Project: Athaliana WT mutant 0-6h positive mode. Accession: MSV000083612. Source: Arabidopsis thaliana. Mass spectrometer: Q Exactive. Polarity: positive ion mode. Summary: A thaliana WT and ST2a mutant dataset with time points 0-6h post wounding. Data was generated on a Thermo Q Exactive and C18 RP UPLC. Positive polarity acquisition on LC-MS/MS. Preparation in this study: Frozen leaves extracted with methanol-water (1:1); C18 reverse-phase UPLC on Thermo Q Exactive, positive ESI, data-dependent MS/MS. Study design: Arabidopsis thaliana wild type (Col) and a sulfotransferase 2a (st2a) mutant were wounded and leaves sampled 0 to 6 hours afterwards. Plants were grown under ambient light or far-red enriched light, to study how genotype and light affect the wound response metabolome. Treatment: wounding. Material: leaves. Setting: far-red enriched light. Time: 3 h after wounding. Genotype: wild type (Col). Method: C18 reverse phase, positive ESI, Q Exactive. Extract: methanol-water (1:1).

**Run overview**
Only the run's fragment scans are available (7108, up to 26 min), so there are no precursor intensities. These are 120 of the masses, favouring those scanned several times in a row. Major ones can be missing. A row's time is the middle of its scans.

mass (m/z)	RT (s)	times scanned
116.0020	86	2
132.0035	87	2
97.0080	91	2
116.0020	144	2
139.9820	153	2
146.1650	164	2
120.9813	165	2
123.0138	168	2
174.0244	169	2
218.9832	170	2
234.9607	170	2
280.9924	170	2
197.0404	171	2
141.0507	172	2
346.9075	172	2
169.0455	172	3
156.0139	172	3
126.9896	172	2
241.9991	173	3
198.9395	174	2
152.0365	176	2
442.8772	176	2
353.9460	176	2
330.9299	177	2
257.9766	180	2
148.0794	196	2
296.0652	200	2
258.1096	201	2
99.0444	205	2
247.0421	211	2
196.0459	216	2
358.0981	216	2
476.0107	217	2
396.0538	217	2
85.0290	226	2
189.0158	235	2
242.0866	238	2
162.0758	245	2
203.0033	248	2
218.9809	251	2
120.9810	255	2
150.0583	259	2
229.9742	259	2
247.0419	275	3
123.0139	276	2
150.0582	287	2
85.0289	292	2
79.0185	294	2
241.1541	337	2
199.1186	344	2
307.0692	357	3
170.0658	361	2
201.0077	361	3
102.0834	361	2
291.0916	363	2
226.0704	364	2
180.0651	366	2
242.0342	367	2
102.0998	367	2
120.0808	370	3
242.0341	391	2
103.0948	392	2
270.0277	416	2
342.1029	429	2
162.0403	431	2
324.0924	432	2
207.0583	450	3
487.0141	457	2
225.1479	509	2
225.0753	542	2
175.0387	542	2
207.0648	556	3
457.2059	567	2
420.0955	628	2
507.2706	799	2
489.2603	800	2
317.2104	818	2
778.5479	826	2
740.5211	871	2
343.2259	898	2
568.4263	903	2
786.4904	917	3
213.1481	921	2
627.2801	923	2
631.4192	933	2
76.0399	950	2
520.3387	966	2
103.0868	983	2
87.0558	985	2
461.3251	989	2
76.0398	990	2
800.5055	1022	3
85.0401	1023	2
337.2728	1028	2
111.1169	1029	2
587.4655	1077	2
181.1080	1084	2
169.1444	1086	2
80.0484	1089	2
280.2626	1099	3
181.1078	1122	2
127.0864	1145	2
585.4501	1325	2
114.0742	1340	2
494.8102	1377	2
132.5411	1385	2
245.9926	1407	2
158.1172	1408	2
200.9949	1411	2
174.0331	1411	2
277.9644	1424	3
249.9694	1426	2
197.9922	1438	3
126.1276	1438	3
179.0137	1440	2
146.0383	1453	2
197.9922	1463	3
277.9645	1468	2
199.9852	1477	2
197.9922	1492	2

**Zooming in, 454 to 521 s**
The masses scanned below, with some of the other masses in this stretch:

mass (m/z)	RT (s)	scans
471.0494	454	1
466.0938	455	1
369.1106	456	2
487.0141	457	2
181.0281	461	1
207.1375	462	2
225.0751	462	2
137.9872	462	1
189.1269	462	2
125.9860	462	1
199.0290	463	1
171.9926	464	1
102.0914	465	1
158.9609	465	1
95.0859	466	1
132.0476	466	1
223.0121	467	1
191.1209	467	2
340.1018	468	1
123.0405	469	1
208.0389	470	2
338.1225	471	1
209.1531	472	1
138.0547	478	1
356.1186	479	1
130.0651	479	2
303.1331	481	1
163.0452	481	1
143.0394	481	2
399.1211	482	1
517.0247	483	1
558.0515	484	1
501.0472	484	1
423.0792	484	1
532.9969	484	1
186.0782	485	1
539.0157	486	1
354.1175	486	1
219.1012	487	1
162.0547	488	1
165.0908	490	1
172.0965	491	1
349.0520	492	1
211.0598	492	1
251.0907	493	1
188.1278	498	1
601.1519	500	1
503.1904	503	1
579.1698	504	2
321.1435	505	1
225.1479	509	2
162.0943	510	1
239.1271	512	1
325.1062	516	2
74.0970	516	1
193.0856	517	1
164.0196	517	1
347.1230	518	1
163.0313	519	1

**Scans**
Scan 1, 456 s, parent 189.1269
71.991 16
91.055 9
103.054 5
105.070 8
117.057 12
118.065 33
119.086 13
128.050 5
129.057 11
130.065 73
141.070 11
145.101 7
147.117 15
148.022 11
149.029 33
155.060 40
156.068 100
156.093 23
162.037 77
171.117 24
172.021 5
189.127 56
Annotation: Composition C13H17O+; not identified further. A better scan would help confirm this. Much of the strong signal is not assigned to this ion.

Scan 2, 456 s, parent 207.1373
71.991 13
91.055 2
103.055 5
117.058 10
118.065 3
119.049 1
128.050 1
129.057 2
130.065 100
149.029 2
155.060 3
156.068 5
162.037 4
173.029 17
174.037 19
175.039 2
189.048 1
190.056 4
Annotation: Composition C13H19O2+; not identified further. A better scan would help confirm this. Much of the strong signal is not assigned to this ion.

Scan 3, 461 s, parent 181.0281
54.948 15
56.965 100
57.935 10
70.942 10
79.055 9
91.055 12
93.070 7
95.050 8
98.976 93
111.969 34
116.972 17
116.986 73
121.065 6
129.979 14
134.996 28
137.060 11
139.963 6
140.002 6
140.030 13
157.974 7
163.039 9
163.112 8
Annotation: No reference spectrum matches. Formula: undetermined.

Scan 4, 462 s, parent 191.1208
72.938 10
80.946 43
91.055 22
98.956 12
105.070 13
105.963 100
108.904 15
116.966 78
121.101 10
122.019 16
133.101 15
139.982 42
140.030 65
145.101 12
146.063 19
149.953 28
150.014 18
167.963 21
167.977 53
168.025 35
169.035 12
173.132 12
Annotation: Best ion formula, uncertain: C8H19N2OS+. This ion alone may not settle the call. Much of the strong signal is not assigned to this ion.

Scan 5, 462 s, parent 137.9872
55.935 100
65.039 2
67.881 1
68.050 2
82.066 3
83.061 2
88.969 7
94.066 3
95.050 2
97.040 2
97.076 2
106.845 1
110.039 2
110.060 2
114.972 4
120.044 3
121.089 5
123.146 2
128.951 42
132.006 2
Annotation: Likely inorganic or metal-containing ion. Confidence 0.80.

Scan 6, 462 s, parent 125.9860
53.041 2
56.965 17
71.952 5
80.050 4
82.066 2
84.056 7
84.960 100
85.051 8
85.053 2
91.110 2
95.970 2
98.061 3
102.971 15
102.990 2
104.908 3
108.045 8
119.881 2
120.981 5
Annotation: Likely calcium adduct ion: CaC3H4NO2+. Confidence 0.65.

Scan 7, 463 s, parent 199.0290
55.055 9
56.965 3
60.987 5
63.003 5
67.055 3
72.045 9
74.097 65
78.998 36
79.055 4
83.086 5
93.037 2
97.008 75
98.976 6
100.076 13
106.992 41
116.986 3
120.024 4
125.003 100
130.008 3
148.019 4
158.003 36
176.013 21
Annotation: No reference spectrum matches. Formula: undetermined. By mass alone: 72.045 C3H6NO+, 55.055 C4H7+.

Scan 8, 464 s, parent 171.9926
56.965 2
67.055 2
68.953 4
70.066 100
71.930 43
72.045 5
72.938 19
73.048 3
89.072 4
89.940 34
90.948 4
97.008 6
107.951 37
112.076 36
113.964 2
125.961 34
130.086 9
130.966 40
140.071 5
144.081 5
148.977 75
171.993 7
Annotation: Likely inorganic or metal-containing ion. Confidence 0.80.

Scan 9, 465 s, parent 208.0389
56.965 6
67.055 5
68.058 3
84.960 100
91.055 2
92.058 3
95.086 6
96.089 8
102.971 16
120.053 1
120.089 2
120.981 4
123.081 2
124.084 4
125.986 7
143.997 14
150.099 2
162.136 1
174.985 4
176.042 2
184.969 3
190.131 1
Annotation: Likely calcium adduct ion: CaC7H10N3O2+. Confidence 0.60.

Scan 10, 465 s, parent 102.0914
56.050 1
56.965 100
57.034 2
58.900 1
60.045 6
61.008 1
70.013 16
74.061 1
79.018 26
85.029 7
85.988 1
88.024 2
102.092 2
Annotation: Best ion formula, uncertain: C5H12NO+. The call may need more than this one scan. Much of the strong signal is not assigned to this ion.

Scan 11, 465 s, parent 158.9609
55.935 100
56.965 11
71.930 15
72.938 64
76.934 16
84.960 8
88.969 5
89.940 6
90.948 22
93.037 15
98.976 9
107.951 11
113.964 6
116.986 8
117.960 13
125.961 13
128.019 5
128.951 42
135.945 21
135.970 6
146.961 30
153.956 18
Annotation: Likely inorganic or metal-containing ion. Confidence 0.80.

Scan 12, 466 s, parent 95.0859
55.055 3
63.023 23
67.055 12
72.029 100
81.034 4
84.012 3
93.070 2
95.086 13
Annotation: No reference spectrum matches. Formula: undetermined. Mass differences fit C2H4 to 67.055. By mass alone: 67.055 C5H7+.

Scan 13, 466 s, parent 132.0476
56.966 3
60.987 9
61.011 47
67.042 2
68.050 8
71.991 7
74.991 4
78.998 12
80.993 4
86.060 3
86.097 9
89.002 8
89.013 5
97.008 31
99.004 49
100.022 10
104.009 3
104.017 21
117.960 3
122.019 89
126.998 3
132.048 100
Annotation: Best ion formula, uncertain: C5H10NOS+.

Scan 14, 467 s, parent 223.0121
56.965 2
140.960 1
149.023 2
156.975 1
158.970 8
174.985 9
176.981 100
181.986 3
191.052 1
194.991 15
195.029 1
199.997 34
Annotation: Likely metal adduct ion. Confidence 0.66.

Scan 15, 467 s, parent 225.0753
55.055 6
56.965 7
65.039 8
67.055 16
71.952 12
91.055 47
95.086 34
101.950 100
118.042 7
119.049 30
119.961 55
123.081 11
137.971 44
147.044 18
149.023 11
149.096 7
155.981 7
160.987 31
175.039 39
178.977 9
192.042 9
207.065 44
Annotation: Composition C11H13O5+; not identified further. Confidence 0.99.
Peaks:
  55.055 = C4H7+
  65.039 = C5H5+
  67.055 = C5H7+
  91.055 = C7H7+
  95.086 = C7H11+
  119.049 = C8H7O+
  123.081 = C8H11O+
  147.044 = C9H7O2+ (C2H6O3 lost)
  149.023 = C8H5O3+ (C3H8O2 lost)
  175.039 = C10H7O3+
  207.065 = C11H11O4+ (H2O lost)

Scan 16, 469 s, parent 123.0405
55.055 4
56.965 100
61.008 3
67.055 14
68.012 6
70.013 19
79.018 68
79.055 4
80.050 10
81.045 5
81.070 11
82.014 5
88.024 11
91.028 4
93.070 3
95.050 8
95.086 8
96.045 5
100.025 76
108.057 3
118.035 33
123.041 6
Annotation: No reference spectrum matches. Formula: undetermined. By mass alone: 67.055 C5H7+.

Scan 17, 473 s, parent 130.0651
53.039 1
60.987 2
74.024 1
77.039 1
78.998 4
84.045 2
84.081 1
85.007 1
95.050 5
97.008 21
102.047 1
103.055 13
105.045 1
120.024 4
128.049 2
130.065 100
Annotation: Composition C9H8N+; not identified further.

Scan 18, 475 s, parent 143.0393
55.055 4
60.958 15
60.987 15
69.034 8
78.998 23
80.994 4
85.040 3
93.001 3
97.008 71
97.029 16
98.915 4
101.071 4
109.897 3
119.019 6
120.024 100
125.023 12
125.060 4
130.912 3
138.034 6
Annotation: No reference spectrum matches. Formula: undetermined. By mass alone: 69.034 C4H5O+.

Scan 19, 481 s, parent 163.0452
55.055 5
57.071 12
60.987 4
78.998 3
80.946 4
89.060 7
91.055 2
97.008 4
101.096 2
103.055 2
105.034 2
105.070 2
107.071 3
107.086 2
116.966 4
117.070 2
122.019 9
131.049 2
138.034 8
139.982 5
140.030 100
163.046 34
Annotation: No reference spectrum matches. Formula: undetermined.

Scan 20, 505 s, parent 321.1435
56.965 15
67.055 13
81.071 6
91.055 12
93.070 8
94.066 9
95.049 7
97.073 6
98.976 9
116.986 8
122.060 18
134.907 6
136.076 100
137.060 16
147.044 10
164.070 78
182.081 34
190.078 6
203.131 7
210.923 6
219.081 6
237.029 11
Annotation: Best ion formula, uncertain: C16H21N2O5+. The call may need more than this one scan. Confidence 0.63.
Peaks:
  67.055 = C5H7+
  81.071 = C6H9+
  91.055 = C7H7+
  93.070 = C7H9+
  94.066 = C6H8N+
  95.049 = C6H7O+
  122.060 = C7H8NO+
  136.076 = C8H10NO+
  137.060 = C8H9O2+
  147.044 = C9H7O2+
  164.070 = C9H10NO2+
  182.081 = C9H12NO3+

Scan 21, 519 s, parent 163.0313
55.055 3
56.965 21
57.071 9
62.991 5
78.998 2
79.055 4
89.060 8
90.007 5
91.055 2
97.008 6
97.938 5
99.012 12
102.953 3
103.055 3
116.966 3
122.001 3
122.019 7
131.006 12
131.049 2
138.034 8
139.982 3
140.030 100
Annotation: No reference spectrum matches. Formula: undetermined. Mass differences fit CH4O to 131.006. By mass alone: 89.060 C4H9O2+.

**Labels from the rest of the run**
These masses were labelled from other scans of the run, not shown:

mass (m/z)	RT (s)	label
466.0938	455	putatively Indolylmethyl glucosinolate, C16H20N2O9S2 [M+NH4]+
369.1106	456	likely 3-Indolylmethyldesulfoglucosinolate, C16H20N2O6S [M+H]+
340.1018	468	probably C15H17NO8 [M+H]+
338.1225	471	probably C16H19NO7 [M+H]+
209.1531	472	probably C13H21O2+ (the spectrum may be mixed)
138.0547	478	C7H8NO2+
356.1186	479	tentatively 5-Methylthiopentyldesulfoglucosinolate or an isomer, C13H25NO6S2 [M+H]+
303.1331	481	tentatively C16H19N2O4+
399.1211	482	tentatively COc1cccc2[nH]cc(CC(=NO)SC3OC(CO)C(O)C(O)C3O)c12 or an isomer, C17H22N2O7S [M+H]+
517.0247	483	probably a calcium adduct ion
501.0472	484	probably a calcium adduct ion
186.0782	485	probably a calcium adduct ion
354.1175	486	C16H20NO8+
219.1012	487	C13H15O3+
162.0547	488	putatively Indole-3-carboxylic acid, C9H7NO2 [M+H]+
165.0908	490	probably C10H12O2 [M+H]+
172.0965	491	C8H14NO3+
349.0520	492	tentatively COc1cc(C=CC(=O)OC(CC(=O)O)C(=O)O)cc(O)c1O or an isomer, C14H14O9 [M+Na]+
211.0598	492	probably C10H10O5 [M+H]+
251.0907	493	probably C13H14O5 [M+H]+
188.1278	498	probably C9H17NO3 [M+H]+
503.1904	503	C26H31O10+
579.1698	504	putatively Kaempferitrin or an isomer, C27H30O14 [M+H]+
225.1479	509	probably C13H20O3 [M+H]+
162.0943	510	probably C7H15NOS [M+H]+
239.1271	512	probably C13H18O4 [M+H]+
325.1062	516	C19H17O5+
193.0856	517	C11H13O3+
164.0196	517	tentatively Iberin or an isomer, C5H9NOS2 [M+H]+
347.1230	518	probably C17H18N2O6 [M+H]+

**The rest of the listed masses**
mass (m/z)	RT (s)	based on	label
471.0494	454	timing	probably [M+Na]+ of the molecule that gives 466.0938 (putatively Indolylmethyl glucosinolate)
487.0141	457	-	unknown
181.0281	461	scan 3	unknown
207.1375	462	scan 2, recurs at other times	probably C13H19O2+ (the spectrum may be mixed) (perhaps background, or a peak's tail)
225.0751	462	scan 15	C11H13O5+
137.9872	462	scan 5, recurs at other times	probably an inorganic or metal-containing ion (perhaps background, or a peak's tail)
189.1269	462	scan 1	probably C13H17O+ (the spectrum may be mixed)
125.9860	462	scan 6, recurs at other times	probably a calcium adduct ion (perhaps background, or a peak's tail)
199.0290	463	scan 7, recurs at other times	unknown (perhaps background, or a peak's tail)
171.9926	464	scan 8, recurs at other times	probably an inorganic or metal-containing ion (perhaps background, or a peak's tail)
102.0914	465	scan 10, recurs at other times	tentatively C5H12NO+ (the spectrum may be mixed) (perhaps background, or a peak's tail)
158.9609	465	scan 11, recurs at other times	probably an inorganic or metal-containing ion (perhaps background, or a peak's tail)
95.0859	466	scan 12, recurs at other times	unknown (perhaps background, or a peak's tail)
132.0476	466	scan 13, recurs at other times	tentatively C5H10NOS+ (perhaps background, or a peak's tail)
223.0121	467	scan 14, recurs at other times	probably a metal adduct ion (perhaps background, or a peak's tail)
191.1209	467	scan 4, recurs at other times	tentatively C8H19N2OS+ (the spectrum may be mixed) (perhaps background, or a peak's tail)
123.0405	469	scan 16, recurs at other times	unknown (perhaps background, or a peak's tail)
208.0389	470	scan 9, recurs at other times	probably a calcium adduct ion (perhaps background, or a peak's tail)
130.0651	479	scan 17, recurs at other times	probably C9H8N+ (perhaps background, or a peak's tail)
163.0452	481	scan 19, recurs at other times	unknown (perhaps background, or a peak's tail)
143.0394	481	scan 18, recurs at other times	unknown (perhaps background, or a peak's tail)
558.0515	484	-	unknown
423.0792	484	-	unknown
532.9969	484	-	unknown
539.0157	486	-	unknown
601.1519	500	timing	probably [M+Na]+ of the molecule that gives 579.1698 (putatively Kaempferitrin or an isomer)
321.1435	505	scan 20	tentatively C16H21N2O5+
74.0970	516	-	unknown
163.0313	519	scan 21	unknown

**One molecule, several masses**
- At 455 s, 2 masses probably come from one molecule, putatively Indolylmethyl glucosinolate (C16H20N2O9S2): 466.0938 [M+NH4]+ and 471.0494 [M+Na]+.
- At 504 s, 2 masses probably come from one molecule, putatively Kaempferitrin or an isomer (C27H30O14): 579.1698 [M+H]+ and 601.1519 [M+Na]+.